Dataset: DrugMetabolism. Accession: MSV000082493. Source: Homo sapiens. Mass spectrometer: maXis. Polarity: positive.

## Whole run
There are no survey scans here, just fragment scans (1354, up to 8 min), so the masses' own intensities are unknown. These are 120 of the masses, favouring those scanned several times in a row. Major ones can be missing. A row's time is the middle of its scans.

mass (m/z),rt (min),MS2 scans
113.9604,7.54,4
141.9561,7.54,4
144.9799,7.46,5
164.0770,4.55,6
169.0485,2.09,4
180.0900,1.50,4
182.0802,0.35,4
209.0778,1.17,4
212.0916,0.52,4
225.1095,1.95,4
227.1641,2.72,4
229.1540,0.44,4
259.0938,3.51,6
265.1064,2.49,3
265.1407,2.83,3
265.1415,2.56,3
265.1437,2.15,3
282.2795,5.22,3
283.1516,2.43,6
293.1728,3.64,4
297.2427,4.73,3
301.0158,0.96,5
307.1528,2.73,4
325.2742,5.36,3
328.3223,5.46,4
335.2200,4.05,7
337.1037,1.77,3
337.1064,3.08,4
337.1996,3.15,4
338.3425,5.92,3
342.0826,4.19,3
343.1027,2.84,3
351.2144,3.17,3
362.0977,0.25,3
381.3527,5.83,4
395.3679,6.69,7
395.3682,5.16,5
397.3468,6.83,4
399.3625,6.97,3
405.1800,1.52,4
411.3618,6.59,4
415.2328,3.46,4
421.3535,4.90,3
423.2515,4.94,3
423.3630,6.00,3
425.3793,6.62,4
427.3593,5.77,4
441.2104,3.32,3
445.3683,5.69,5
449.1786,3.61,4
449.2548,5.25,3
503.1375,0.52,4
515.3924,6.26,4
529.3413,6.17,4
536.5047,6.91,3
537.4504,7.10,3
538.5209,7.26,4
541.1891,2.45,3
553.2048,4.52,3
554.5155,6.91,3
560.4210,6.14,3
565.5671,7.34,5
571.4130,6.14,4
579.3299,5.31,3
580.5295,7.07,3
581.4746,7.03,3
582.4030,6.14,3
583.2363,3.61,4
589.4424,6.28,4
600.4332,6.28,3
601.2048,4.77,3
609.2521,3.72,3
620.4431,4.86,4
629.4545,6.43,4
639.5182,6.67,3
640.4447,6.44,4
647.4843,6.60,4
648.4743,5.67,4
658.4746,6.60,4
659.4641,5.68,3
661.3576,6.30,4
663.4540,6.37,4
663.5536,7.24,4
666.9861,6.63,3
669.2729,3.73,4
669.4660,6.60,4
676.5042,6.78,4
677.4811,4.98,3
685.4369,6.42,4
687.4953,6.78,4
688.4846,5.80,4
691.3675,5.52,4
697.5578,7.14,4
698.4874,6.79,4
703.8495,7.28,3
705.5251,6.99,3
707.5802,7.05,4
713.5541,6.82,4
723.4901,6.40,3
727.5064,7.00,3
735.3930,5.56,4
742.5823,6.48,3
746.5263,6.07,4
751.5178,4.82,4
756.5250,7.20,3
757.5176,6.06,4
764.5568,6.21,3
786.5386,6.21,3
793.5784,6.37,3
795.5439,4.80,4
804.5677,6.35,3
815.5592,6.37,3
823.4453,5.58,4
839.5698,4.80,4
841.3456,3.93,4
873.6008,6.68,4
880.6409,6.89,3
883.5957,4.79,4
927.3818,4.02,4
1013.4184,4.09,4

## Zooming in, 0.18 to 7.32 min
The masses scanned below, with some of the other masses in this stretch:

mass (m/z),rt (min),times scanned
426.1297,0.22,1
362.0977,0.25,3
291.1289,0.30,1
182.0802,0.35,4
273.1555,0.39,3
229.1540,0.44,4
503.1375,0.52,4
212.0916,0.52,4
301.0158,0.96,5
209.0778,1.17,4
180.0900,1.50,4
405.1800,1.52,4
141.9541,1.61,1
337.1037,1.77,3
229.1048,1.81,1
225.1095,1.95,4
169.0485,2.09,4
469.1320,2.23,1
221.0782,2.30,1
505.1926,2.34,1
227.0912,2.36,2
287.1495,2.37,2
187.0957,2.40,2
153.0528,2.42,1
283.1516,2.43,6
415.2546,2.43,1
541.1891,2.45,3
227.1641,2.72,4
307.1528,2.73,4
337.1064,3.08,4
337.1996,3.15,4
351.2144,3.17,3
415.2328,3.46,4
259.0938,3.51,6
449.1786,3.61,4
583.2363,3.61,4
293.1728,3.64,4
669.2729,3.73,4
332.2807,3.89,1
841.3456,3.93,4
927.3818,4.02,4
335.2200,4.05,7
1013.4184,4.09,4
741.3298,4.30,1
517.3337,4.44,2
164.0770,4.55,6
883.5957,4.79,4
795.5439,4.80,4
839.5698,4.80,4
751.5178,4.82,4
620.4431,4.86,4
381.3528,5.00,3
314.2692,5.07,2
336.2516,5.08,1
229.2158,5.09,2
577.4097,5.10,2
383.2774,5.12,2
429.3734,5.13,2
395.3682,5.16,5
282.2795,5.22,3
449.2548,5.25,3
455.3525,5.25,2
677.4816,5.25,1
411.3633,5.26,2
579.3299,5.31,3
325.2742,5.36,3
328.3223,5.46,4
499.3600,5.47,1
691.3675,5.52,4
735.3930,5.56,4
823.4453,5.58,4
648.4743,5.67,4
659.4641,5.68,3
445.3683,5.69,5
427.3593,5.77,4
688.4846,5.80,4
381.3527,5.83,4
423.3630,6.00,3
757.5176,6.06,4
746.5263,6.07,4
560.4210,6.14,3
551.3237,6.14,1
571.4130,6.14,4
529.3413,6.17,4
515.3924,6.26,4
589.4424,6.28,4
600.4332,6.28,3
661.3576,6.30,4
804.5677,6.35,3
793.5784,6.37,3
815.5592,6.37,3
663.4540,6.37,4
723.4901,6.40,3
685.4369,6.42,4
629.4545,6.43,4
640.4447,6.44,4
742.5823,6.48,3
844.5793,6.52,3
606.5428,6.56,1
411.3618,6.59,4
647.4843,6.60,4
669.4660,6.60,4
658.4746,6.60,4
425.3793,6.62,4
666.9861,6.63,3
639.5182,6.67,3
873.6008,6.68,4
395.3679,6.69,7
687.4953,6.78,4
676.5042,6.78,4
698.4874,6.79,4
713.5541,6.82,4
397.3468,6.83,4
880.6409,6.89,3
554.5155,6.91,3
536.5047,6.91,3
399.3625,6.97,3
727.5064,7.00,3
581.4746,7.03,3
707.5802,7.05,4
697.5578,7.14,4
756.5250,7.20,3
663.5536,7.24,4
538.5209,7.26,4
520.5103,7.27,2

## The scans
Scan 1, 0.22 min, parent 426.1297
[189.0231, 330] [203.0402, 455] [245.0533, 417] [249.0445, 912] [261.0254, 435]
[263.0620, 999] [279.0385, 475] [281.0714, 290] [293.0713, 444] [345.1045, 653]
Ranked ion formulas (unconfirmed): C21H20N3O7+ 0.12.

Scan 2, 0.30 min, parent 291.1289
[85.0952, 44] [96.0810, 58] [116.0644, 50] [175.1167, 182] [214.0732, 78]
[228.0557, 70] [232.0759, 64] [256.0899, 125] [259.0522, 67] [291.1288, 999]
Losses from the precursor: H2O + NH3 to 256.0899. Low-mass fragments fit 96.0810 C6H10N+.

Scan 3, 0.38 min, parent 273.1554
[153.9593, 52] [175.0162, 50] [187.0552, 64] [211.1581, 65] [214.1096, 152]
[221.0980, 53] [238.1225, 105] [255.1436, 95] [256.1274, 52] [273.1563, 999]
Losses from the precursor: NH3 to 256.1274, H2O to 255.1436.

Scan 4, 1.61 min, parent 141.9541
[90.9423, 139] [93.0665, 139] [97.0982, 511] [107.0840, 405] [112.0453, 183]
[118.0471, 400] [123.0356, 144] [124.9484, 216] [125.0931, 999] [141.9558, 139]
Unknown.

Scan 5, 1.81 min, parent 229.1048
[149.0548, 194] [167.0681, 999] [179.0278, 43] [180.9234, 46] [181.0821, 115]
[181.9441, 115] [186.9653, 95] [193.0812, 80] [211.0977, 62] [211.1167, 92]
Ranked ion formulas (unconfirmed): C11H17O5+ 0.13.

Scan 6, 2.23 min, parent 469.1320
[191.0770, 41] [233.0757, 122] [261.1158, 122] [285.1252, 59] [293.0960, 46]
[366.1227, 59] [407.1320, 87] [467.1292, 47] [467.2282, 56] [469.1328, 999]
Losses from the precursor: C6H8O6 to 293.0960.

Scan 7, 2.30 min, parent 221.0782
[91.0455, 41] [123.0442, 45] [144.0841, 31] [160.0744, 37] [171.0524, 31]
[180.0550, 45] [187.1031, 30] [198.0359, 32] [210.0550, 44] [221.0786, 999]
Ion formula probably C10H14NaO4+. This ion alone may not settle the call.

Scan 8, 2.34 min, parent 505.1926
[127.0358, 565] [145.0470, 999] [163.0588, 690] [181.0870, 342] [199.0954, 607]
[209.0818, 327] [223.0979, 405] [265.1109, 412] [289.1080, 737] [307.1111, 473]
Ion formula probably C22H33O13+. A better scan would help confirm this. Much of the strong signal is not assigned to this ion.

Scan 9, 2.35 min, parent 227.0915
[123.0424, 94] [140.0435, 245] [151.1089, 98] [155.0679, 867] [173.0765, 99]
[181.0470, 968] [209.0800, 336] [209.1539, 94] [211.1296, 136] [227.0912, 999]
Ion C11H15O5+, likely [M+H]+ of C11H14O5; structure open. Confidence 0.93. Class: Organooxygen compounds. A better scan would help confirm this.
Assigned peaks:
- 227.0912 precursor
- 209.0800 C11H13O4+ loss of H2O
- 181.0470 C9H9O4+ loss of C2H6O
- 155.0679 C8H11O3+ loss of C3H4O2
- 123.0424 C7H7O2+
Possible structures for C11H14O5 [M+H]+ (probability):
- 30% COc1cc(C(=O)CCO)cc(OC)c1O
- 13% 3-hydroxy-1-(2-hydroxy-4,5-dimethoxyphenyl)propan-1-one, COc1cc(O)c(C(=O)CCO)cc1OC
- 5% 3-hydroxy-1-(3-hydroxy-4,5-dimethoxyphenyl)propan-1-one, COc1cc(C(=O)CCO)cc(O)c1OC
- 3% 3-hydroxy-1-(2-hydroxy-4,6-dimethoxyphenyl)propan-1-one, COc1cc(O)c(C(=O)CCO)c(OC)c1
- 49% other

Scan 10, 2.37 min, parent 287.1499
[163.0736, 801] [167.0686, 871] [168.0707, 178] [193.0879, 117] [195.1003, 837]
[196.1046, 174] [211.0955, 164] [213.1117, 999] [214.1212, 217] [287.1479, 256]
Ranked ion formulas (unconfirmed): C15H19N4O2+ 0.32.

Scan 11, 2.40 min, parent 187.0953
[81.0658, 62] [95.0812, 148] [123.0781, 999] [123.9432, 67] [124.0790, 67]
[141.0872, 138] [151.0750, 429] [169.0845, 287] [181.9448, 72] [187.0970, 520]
Ion formula C9H15O4+; adduct and structure open. A better scan would help confirm this.

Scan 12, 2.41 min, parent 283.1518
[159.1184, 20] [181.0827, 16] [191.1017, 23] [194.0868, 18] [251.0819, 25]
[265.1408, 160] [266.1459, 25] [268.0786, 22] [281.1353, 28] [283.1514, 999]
Ion formula probably C15H23O5+. A better scan would help confirm this.

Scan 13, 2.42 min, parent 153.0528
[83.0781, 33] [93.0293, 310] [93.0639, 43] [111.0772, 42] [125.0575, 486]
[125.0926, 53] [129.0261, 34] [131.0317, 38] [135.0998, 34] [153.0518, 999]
Ion formula probably C6H10NaO3+. Confidence 0.52.
Assigned peaks:
- 153.0518 precursor
- 125.0575 C5H10NaO2+ loss of CO
- 93.0293 C4H6NaO+ loss of C2H4O2

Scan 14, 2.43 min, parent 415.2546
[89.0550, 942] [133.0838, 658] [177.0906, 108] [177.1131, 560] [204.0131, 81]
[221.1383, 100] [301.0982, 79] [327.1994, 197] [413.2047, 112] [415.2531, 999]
Ion formula C18H39O10+; adduct and structure open. Confidence 0.99. Class: Organooxygen compounds.
Assigned peaks:
- 415.2531 precursor
- 327.1994 C14H31O8+ loss of C4H8O2
- 221.1383 C10H21O5+
- 177.1131 C8H17O4+
- 177.0906 C11H13O2+
- 133.0838 C6H13O3+

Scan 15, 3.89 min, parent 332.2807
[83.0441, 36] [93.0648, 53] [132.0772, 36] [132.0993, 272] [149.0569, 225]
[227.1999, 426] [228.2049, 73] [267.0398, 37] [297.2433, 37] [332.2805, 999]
Ion formula probably C18H38NO4+.

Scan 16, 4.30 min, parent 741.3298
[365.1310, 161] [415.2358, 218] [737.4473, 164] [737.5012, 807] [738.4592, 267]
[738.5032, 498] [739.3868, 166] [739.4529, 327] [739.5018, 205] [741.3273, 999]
Not annotated.

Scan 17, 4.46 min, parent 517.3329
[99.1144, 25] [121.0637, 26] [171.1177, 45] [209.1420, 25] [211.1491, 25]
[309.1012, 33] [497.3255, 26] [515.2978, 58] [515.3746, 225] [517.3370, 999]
Losses from the precursor: HF to 497.3255.

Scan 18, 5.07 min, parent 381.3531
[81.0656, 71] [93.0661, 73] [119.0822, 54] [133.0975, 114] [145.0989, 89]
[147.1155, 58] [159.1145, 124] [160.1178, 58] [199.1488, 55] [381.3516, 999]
Ion formula probably C28H45+. A better scan would help confirm this.

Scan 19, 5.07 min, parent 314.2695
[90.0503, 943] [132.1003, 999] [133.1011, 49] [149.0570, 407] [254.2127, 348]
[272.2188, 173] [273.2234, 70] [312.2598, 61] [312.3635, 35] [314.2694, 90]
Tentatively 2-(pentadecanoylamino)propanoic acid, CCCCCCCCCCCCCCC(=O)NC(C)C(=O)O or a related isomer (C18H35NO3, [M+H]+). Confidence 0.57. Class: Carboxylic acids and derivatives. A better scan would help confirm this.
Assigned peaks:
- 314.2694 precursor
- 272.2188 C15H30NO3+ loss of C3H6
- 254.2127 C15H28NO2+ loss of C3H8O
- 132.1003 C6H14NO2+

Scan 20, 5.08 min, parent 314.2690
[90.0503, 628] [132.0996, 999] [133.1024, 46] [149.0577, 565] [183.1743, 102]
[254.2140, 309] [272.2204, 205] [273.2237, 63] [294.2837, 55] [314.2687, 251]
Ion formula C18H36NO3+; adduct and structure open. A better scan would help confirm this. Much of the strong signal is not assigned to this ion.

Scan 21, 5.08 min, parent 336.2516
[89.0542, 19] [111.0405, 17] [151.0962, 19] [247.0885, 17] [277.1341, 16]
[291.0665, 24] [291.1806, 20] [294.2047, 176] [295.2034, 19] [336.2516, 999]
Appears at about the same time as scan 19, and together they fit one molecule, C18H35NO3, as [M+H]+ there and [M+Na]+ here. Tentatively 2-(pentadecanoylamino)propanoic acid, CCCCCCCCCCCCCCC(=O)NC(C)C(=O)O or a related isomer (C18H35NO3, [M+Na]+). Confidence 0.56. Class: Carboxylic acids and derivatives. This ion alone may not settle the call.
Assigned peaks:
- 336.2516 precursor
- 294.2047 C15H29NNaO3+ loss of C3H6
- 111.0405 C4H8NaO2+

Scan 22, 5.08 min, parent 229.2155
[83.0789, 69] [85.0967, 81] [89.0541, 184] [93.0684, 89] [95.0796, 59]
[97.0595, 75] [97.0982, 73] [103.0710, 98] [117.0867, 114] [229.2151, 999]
Ion formula probably C14H29O2+.

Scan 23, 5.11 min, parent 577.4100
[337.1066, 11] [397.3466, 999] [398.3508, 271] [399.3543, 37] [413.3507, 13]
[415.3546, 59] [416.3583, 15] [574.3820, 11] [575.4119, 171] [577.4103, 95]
Ion formula probably C34H57O7+. A better scan would help confirm this. Confidence 0.78.
Assigned peaks:
- 577.4103 precursor
- 415.3546 C28H47O2+
- 397.3466 C28H45O+
Possible structures for C34H56O7 [M+H]+ (probability):
- 16% CC1CCC2(CC3CC4C5CCC6CC(OC7OC(CO)C(O)C(O)C7O)CCC6(C)C5CCC4(C)C3C2C)OC1
- 10% CC(C)C(C)CCC(C)C1CCC2C3CC=C4CC(OC5OC(CO)C(O)C(O)C5O)CCC4(C)C3C(=O)CC12C
- 74% other

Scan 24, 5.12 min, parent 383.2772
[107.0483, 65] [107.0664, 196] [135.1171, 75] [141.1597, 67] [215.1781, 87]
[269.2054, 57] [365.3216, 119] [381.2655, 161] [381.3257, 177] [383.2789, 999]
Low-mass fragments fit 135.1171 C10H15+.

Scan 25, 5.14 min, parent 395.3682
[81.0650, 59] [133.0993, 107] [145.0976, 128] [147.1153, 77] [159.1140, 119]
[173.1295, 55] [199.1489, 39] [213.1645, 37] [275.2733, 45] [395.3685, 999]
Ion formula probably C29H47+.

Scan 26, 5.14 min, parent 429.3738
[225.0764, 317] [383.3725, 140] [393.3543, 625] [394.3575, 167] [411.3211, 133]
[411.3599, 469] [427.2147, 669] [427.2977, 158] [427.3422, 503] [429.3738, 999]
Ion formula probably C29H49O2+.

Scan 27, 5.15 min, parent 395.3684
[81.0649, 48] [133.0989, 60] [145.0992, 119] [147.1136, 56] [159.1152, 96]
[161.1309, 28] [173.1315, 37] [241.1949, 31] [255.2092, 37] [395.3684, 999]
Ion formula probably C29H47+. Confidence 0.88. Class: Steroids and steroid derivatives.
Assigned peaks:
- 395.3684 precursor
- 255.2092 C19H27+
- 241.1949 C18H25+
- 173.1315 C13H17+
- 161.1309 C12H17+
- 159.1152 C12H15+
- 145.0992 C11H13+
Possible structures (probability):
- 19% Ikshusterol, CCC(CCC(C)C1CCC2C3C(O)C=C4CC(O)CCC4(C)C3CCC12C)C(C)C as [M+H-2H2O]+
- 4% Stigmast-4-ene-3,6-diol, CCC(CCC(C)C1CCC2C3CC(O)C4=CC(O)CCC4(C)C3CCC12C)C(C)C as [M+H-2H2O]+
- 4% CCC(CCC(C)C1CCC2C3C=CC4=CC=CCC4(C)C3CCC12C)C(C)C as [M+H]+
- 73% other

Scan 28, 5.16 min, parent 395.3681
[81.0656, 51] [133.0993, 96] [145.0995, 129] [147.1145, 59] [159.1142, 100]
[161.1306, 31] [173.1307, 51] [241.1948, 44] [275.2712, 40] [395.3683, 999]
Ion formula probably C29H47+. Confidence 0.88. Class: Steroids and steroid derivatives.
Assigned peaks:
- 395.3683 precursor
- 275.2712 C20H35+
- 241.1948 C18H25+
- 173.1307 C13H17+
- 161.1306 C12H17+
- 147.1145 C11H15+
- 145.0995 C11H13+
- 133.0993 C10H13+
Possible structures (probability):
- 19% Ikshusterol, CCC(CCC(C)C1CCC2C3C(O)C=C4CC(O)CCC4(C)C3CCC12C)C(C)C as [M+H-2H2O]+
- 4% Stigmast-4-ene-3,6-diol, CCC(CCC(C)C1CCC2C3CC(O)C4=CC(O)CCC4(C)C3CCC12C)C(C)C as [M+H-2H2O]+
- 4% CCC(CCC(C)C1CCC2C3C=CC4=CC=CCC4(C)C3CCC12C)C(C)C as [M+H]+
- 73% other

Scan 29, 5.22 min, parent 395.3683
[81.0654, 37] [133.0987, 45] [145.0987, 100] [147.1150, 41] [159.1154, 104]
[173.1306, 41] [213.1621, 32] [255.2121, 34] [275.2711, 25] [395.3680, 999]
Ion formula probably C29H47+. Confidence 0.88. Class: Steroids and steroid derivatives.
Assigned peaks:
- 395.3680 precursor
- 275.2711 C20H35+
- 255.2121 C19H27+
- 213.1621 C16H21+
- 173.1306 C13H17+
- 159.1154 C12H15+
- 147.1150 C11H15+
Possible structures (probability):
- 19% Ikshusterol, CCC(CCC(C)C1CCC2C3C(O)C=C4CC(O)CCC4(C)C3CCC12C)C(C)C as [M+H-2H2O]+
- 4% Stigmast-4-ene-3,6-diol, CCC(CCC(C)C1CCC2C3CC(O)C4=CC(O)CCC4(C)C3CCC12C)C(C)C as [M+H-2H2O]+
- 4% CCC(CCC(C)C1CCC2C3C=CC4=CC=CCC4(C)C3CCC12C)C(C)C as [M+H]+
- 73% other

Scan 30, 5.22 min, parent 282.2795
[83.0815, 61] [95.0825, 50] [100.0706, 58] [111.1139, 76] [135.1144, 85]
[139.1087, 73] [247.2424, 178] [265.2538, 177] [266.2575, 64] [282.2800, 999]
Probably FA 18:1 amide, C18H35NO, as [M+H]+.

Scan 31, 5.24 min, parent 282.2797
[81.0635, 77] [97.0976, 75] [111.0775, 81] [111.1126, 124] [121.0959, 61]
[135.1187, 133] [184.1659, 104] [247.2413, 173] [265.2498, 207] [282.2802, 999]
Ion formula C18H36NO+; adduct and structure open.

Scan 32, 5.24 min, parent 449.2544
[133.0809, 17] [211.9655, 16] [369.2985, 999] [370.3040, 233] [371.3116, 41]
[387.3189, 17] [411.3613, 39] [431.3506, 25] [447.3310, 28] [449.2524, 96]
Tentatively 2-[2-(2-tetradecoxyethoxy)ethoxy]ethyl hydrogen sulfate, CCCCCCCCCCCCCCOCCOCCOCCOS(=O)(=O)O or a related isomer (C20H42O7S, [M+Na]+). A better scan would help confirm this. Confidence 0.63.
Assigned peaks:
- 449.2524 precursor
- 369.2985 C20H42NaO4+ loss of SO3

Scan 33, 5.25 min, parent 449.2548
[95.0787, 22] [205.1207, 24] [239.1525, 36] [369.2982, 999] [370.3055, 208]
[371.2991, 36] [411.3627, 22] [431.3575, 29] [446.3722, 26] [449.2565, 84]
Tentatively 2-[2-(2-tetradecoxyethoxy)ethoxy]ethyl hydrogen sulfate, CCCCCCCCCCCCCCOCCOCCOCCOS(=O)(=O)O or a related isomer (C20H42O7S, [M+Na]+). A better scan would help confirm this. Confidence 0.63.
Assigned peaks:
- 449.2565 precursor
- 369.2982 C20H42NaO4+ loss of SO3

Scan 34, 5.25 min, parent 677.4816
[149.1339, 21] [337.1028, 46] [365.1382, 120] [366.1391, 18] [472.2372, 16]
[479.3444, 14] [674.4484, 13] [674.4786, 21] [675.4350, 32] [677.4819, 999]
Ion formula probably C34H70NaO11+. This ion alone may not settle the call.

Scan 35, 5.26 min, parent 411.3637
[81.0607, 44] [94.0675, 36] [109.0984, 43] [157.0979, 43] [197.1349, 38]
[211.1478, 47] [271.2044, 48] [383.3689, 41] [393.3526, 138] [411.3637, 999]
Ion formula probably C29H47O+. A better scan would help confirm this.

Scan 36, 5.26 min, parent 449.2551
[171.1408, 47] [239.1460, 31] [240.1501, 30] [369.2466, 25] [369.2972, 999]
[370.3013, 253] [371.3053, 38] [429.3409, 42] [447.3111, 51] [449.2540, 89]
Tentatively 2-[2-(2-tetradecoxyethoxy)ethoxy]ethyl hydrogen sulfate, CCCCCCCCCCCCCCOCCOCCOCCOS(=O)(=O)O or a related isomer (C20H42O7S, [M+Na]+). A better scan would help confirm this. Confidence 0.65.
Assigned peaks:
- 449.2540 precursor
- 369.2972 C20H42NaO4+ loss of SO3

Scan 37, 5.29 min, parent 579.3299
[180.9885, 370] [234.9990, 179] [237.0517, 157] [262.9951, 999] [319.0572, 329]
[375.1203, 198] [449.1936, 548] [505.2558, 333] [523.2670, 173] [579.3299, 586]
Ion formula probably C28H52O10P+. Confidence 0.67.
Assigned peaks:
- 579.3299 precursor
- 523.2670 C24H44O10P+ loss of C4H8
- 505.2558 C24H42O9P+ loss of C4H10O
- 449.1936 C20H34O9P+
- 234.9990 C7H8O7P+
- 180.9885 C4H6O6P+

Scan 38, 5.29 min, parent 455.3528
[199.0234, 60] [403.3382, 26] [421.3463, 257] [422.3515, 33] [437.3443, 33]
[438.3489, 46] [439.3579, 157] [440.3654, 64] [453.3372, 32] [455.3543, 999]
Ion formula probably C30H47O3+. A better scan would help confirm this.

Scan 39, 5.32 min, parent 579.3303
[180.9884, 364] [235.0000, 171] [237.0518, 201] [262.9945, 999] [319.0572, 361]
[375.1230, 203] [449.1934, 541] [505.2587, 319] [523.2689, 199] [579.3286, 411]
Ion formula probably C28H52O10P+. Confidence 0.67.
Assigned peaks:
- 579.3286 precursor
- 523.2689 C24H44O10P+ loss of C4H8
- 505.2587 C24H42O9P+ loss of C4H10O
- 449.1934 C20H34O9P+
- 180.9884 C4H6O6P+

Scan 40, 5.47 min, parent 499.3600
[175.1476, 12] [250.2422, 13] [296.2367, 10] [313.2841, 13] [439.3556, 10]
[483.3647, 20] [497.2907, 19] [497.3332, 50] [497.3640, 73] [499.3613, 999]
Unassigned.

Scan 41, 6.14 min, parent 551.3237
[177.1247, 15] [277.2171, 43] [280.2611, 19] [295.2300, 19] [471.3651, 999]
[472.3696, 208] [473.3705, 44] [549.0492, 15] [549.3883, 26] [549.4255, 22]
Ion C25H52NaO9S+, likely [M+Na]+ of C25H52O9S; structure open. Confidence 0.88.
Assigned peaks:
- 471.3651 C25H52NaO6+ loss of SO3
Possible structures for C25H52O9S [M+Na]+ (probability):
- 39% CCCCCCCCCCCCCCCOCCOCCOCCOCCOCCOS(=O)(=O)O
- 3% CCCCCCCCCCCCCCCCOCC(O)COCCOCCOCCOS(=O)(=O)O (in silico)
- 58% other

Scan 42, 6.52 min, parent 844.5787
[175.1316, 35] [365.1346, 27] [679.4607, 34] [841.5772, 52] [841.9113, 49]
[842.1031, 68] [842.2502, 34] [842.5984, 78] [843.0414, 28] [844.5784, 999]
No annotation.

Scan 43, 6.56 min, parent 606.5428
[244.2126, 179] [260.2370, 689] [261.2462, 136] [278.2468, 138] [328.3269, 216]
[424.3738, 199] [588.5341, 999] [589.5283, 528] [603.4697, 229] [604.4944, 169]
Ion formula probably C38H72NO4+. Confidence 0.82.
Assigned peaks:
- 588.5341 C38H70NO3+ loss of H2O
- 424.3738 C26H50NO3+
- 278.2468 C18H32NO+
- 260.2370 C18H30N+

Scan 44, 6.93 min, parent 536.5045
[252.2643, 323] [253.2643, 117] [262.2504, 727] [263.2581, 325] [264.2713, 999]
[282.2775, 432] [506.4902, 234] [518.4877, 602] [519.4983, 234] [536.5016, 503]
Ion formula C34H66NO3+; adduct and structure open. Confidence 0.99. Class: Sphingolipids.
Assigned peaks:
- 536.5016 precursor
- 518.4877 C34H64NO2+ loss of H2O
- 506.4902 C33H64NO2+ loss of CH2O
- 282.2775 C18H36NO+
- 262.2504 C18H32N+

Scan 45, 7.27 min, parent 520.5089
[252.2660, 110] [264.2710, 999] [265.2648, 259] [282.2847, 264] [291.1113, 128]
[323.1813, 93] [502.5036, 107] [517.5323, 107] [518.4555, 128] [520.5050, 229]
Ion formula probably C34H66NO2+.

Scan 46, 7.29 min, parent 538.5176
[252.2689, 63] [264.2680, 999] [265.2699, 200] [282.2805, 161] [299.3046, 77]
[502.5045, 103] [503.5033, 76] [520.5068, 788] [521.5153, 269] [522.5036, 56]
ceramide; Cer 18:1;O2/16:0; C34H67NO3; [M+H]+.
Assigned peaks:
- 520.5068 C34H66NO2+ loss of H2O
- 282.2805 C18H36NO+
- 264.2680 C18H34N+
- 252.2689 C17H34N+

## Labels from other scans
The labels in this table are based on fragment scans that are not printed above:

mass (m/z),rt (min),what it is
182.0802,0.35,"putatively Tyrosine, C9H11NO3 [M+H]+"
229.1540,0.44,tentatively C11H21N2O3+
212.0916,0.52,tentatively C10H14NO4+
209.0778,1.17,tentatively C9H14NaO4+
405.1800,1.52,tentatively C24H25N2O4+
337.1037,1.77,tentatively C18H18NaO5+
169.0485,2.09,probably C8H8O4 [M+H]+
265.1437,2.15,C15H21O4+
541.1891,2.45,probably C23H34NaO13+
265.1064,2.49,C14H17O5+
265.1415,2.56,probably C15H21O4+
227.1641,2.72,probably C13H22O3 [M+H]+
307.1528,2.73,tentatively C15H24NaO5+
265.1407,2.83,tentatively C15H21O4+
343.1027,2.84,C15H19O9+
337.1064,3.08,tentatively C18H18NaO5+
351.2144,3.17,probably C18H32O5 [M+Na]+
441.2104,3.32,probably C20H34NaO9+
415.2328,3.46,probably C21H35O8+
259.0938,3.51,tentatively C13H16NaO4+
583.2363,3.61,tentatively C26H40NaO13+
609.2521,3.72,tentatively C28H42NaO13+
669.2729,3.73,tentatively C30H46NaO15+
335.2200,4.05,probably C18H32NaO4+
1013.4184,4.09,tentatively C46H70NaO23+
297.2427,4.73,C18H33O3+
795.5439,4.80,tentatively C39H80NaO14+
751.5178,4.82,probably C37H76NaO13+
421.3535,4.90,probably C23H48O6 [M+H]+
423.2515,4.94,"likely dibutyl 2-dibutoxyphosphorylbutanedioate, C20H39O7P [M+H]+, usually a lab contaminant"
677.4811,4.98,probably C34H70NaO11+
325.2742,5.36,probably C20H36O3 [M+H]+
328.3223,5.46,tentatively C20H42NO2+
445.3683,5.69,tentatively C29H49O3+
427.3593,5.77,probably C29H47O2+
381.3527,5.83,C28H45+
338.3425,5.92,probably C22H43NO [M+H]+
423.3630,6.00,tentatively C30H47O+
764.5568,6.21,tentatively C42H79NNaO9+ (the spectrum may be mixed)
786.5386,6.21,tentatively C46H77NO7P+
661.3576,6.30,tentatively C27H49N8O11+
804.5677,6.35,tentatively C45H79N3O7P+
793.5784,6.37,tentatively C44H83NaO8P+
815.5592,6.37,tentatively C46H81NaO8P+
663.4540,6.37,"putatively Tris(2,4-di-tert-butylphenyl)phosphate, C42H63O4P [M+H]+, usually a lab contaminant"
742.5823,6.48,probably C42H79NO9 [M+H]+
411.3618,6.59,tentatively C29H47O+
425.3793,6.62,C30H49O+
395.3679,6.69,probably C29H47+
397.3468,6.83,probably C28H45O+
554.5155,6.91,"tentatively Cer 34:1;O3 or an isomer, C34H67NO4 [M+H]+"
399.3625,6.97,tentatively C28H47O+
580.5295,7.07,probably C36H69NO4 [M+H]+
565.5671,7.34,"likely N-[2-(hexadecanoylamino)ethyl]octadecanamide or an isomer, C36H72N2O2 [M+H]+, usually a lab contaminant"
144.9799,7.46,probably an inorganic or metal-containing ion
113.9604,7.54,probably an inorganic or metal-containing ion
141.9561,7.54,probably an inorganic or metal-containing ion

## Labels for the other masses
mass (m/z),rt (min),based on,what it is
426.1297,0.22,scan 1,not assigned
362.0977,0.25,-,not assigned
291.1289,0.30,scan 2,not assigned
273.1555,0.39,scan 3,not assigned
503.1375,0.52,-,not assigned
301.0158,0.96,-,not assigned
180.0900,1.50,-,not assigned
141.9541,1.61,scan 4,not assigned
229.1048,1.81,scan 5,not assigned
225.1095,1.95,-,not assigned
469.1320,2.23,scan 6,not assigned
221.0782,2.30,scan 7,tentatively C10H14NaO4+
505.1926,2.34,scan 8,tentatively C22H33O13+ (the spectrum may be mixed)
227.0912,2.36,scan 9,probably C11H14O5 [M+H]+
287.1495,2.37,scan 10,not assigned
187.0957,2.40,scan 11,probably C9H15O4+
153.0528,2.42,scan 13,tentatively C6H10NaO3+
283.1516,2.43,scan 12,tentatively C15H23O5+
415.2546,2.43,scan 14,"C18H39O10+, in a PEG-type series, so probably a contaminant"
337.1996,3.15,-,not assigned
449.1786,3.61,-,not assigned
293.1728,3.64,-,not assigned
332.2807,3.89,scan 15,tentatively C18H38NO4+
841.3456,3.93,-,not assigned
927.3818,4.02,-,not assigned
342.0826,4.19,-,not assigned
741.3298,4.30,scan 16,not assigned
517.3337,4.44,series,"probably a PEG-type polymer or detergent, in a series with steps of C2H4O"
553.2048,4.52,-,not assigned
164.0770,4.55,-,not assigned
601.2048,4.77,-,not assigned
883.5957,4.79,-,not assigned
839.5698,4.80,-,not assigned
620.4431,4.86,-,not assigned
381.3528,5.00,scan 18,tentatively C28H45+
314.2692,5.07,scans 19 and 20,"tentatively 2-(pentadecanoylamino)propanoic acid or an isomer, C18H35NO3 [M+H]+"
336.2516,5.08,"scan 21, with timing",probably [M+Na]+ of the molecule that gives 314.2692 (tentatively 2-(pentadecanoylamino)propanoic acid or an isomer)
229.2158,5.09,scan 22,tentatively C14H29O2+
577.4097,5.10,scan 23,tentatively C34H57O7+
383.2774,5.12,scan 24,not assigned
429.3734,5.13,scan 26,tentatively C29H49O2+
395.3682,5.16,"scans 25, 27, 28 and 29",tentatively C29H47+
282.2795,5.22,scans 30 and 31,"likely FA 18:1 amide, C18H35NO [M+H]+, usually a lab contaminant"
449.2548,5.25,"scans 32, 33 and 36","tentatively 2-[2-(2-tetradecoxyethoxy)ethoxy]ethyl hydrogen sulfate or an isomer, C20H42O7S [M+Na]+, usually a lab contaminant"
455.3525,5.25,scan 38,tentatively C30H47O3+
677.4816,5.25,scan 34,tentatively C34H70NaO11+
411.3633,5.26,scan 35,tentatively C29H47O+
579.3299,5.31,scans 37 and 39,tentatively C28H52O10P+
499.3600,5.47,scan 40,not assigned
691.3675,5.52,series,"probably a PEG-type polymer or detergent, in a series with steps of C2H4O"
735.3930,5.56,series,"probably a PEG-type polymer or detergent, in a series with steps of C2H4O"
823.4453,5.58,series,"probably a PEG-type polymer or detergent, in a series with steps of C2H4O"
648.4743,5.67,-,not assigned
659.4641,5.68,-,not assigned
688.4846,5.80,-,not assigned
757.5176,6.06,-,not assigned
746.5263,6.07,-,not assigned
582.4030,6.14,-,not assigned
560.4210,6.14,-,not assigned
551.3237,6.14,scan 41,probably C25H52O9S [M+Na]+
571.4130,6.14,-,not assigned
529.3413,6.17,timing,probably [M+H]+ of the molecule that gives 551.3237 (C25H52O9S)
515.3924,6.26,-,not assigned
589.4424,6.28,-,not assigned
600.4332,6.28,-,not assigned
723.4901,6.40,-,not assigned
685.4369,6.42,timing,"probably [M+Na]+ of the molecule that gives 663.4540 (putatively Tris(2,4-di-tert-butylphenyl)phosphate), usually a lab contaminant"
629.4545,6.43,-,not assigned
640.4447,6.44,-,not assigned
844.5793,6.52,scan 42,not assigned
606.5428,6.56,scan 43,tentatively C38H72NO4+
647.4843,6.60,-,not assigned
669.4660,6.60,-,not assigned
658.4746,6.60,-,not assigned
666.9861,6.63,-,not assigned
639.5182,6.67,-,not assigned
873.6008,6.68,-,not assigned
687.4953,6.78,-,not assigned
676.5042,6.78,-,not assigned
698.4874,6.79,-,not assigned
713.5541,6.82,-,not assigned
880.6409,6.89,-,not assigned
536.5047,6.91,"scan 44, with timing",probably [M+H-H2O]+ of the molecule that gives 554.5155 (tentatively Cer 34:1;O3 or an isomer)
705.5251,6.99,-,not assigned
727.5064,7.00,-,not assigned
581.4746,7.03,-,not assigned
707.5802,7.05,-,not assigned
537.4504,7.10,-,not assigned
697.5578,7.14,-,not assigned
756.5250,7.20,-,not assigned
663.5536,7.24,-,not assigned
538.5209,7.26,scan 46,"Cer 18:1;O2/16:0, C34H67NO3 [M+H]+"
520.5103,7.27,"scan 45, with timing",probably [M+H-H2O]+ of the molecule that gives 538.5209 (Cer 18:1;O2/16:0)
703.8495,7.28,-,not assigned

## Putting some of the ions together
- At 5.07 min, 2 masses probably come from one molecule, tentatively 2-(pentadecanoylamino)propanoic acid or an isomer (C18H35NO3): 314.2692 [M+H]+ and 336.2516 [M+Na]+.
- At 6.14 min, 2 masses probably come from one molecule, C25H52O9S: 551.3237 [M+Na]+ and 529.3413 [M+H]+.
- At 6.37 min, 2 masses probably come from one molecule, putatively Tris(2,4-di-tert-butylphenyl)phosphate (C42H63O4P), usually a lab contaminant: 663.4540 [M+H]+ and 685.4369 [M+Na]+.
- At 6.91 min, 2 masses probably come from one molecule, tentatively Cer 34:1;O3 or an isomer (C34H67NO4): 554.5155 [M+H]+ and 536.5047 [M+H-H2O]+.
- At 7.26 min, 2 masses probably come from one molecule, Cer 18:1;O2/16:0 (C34H67NO3): 538.5209 [M+H]+ and 520.5103 [M+H-H2O]+.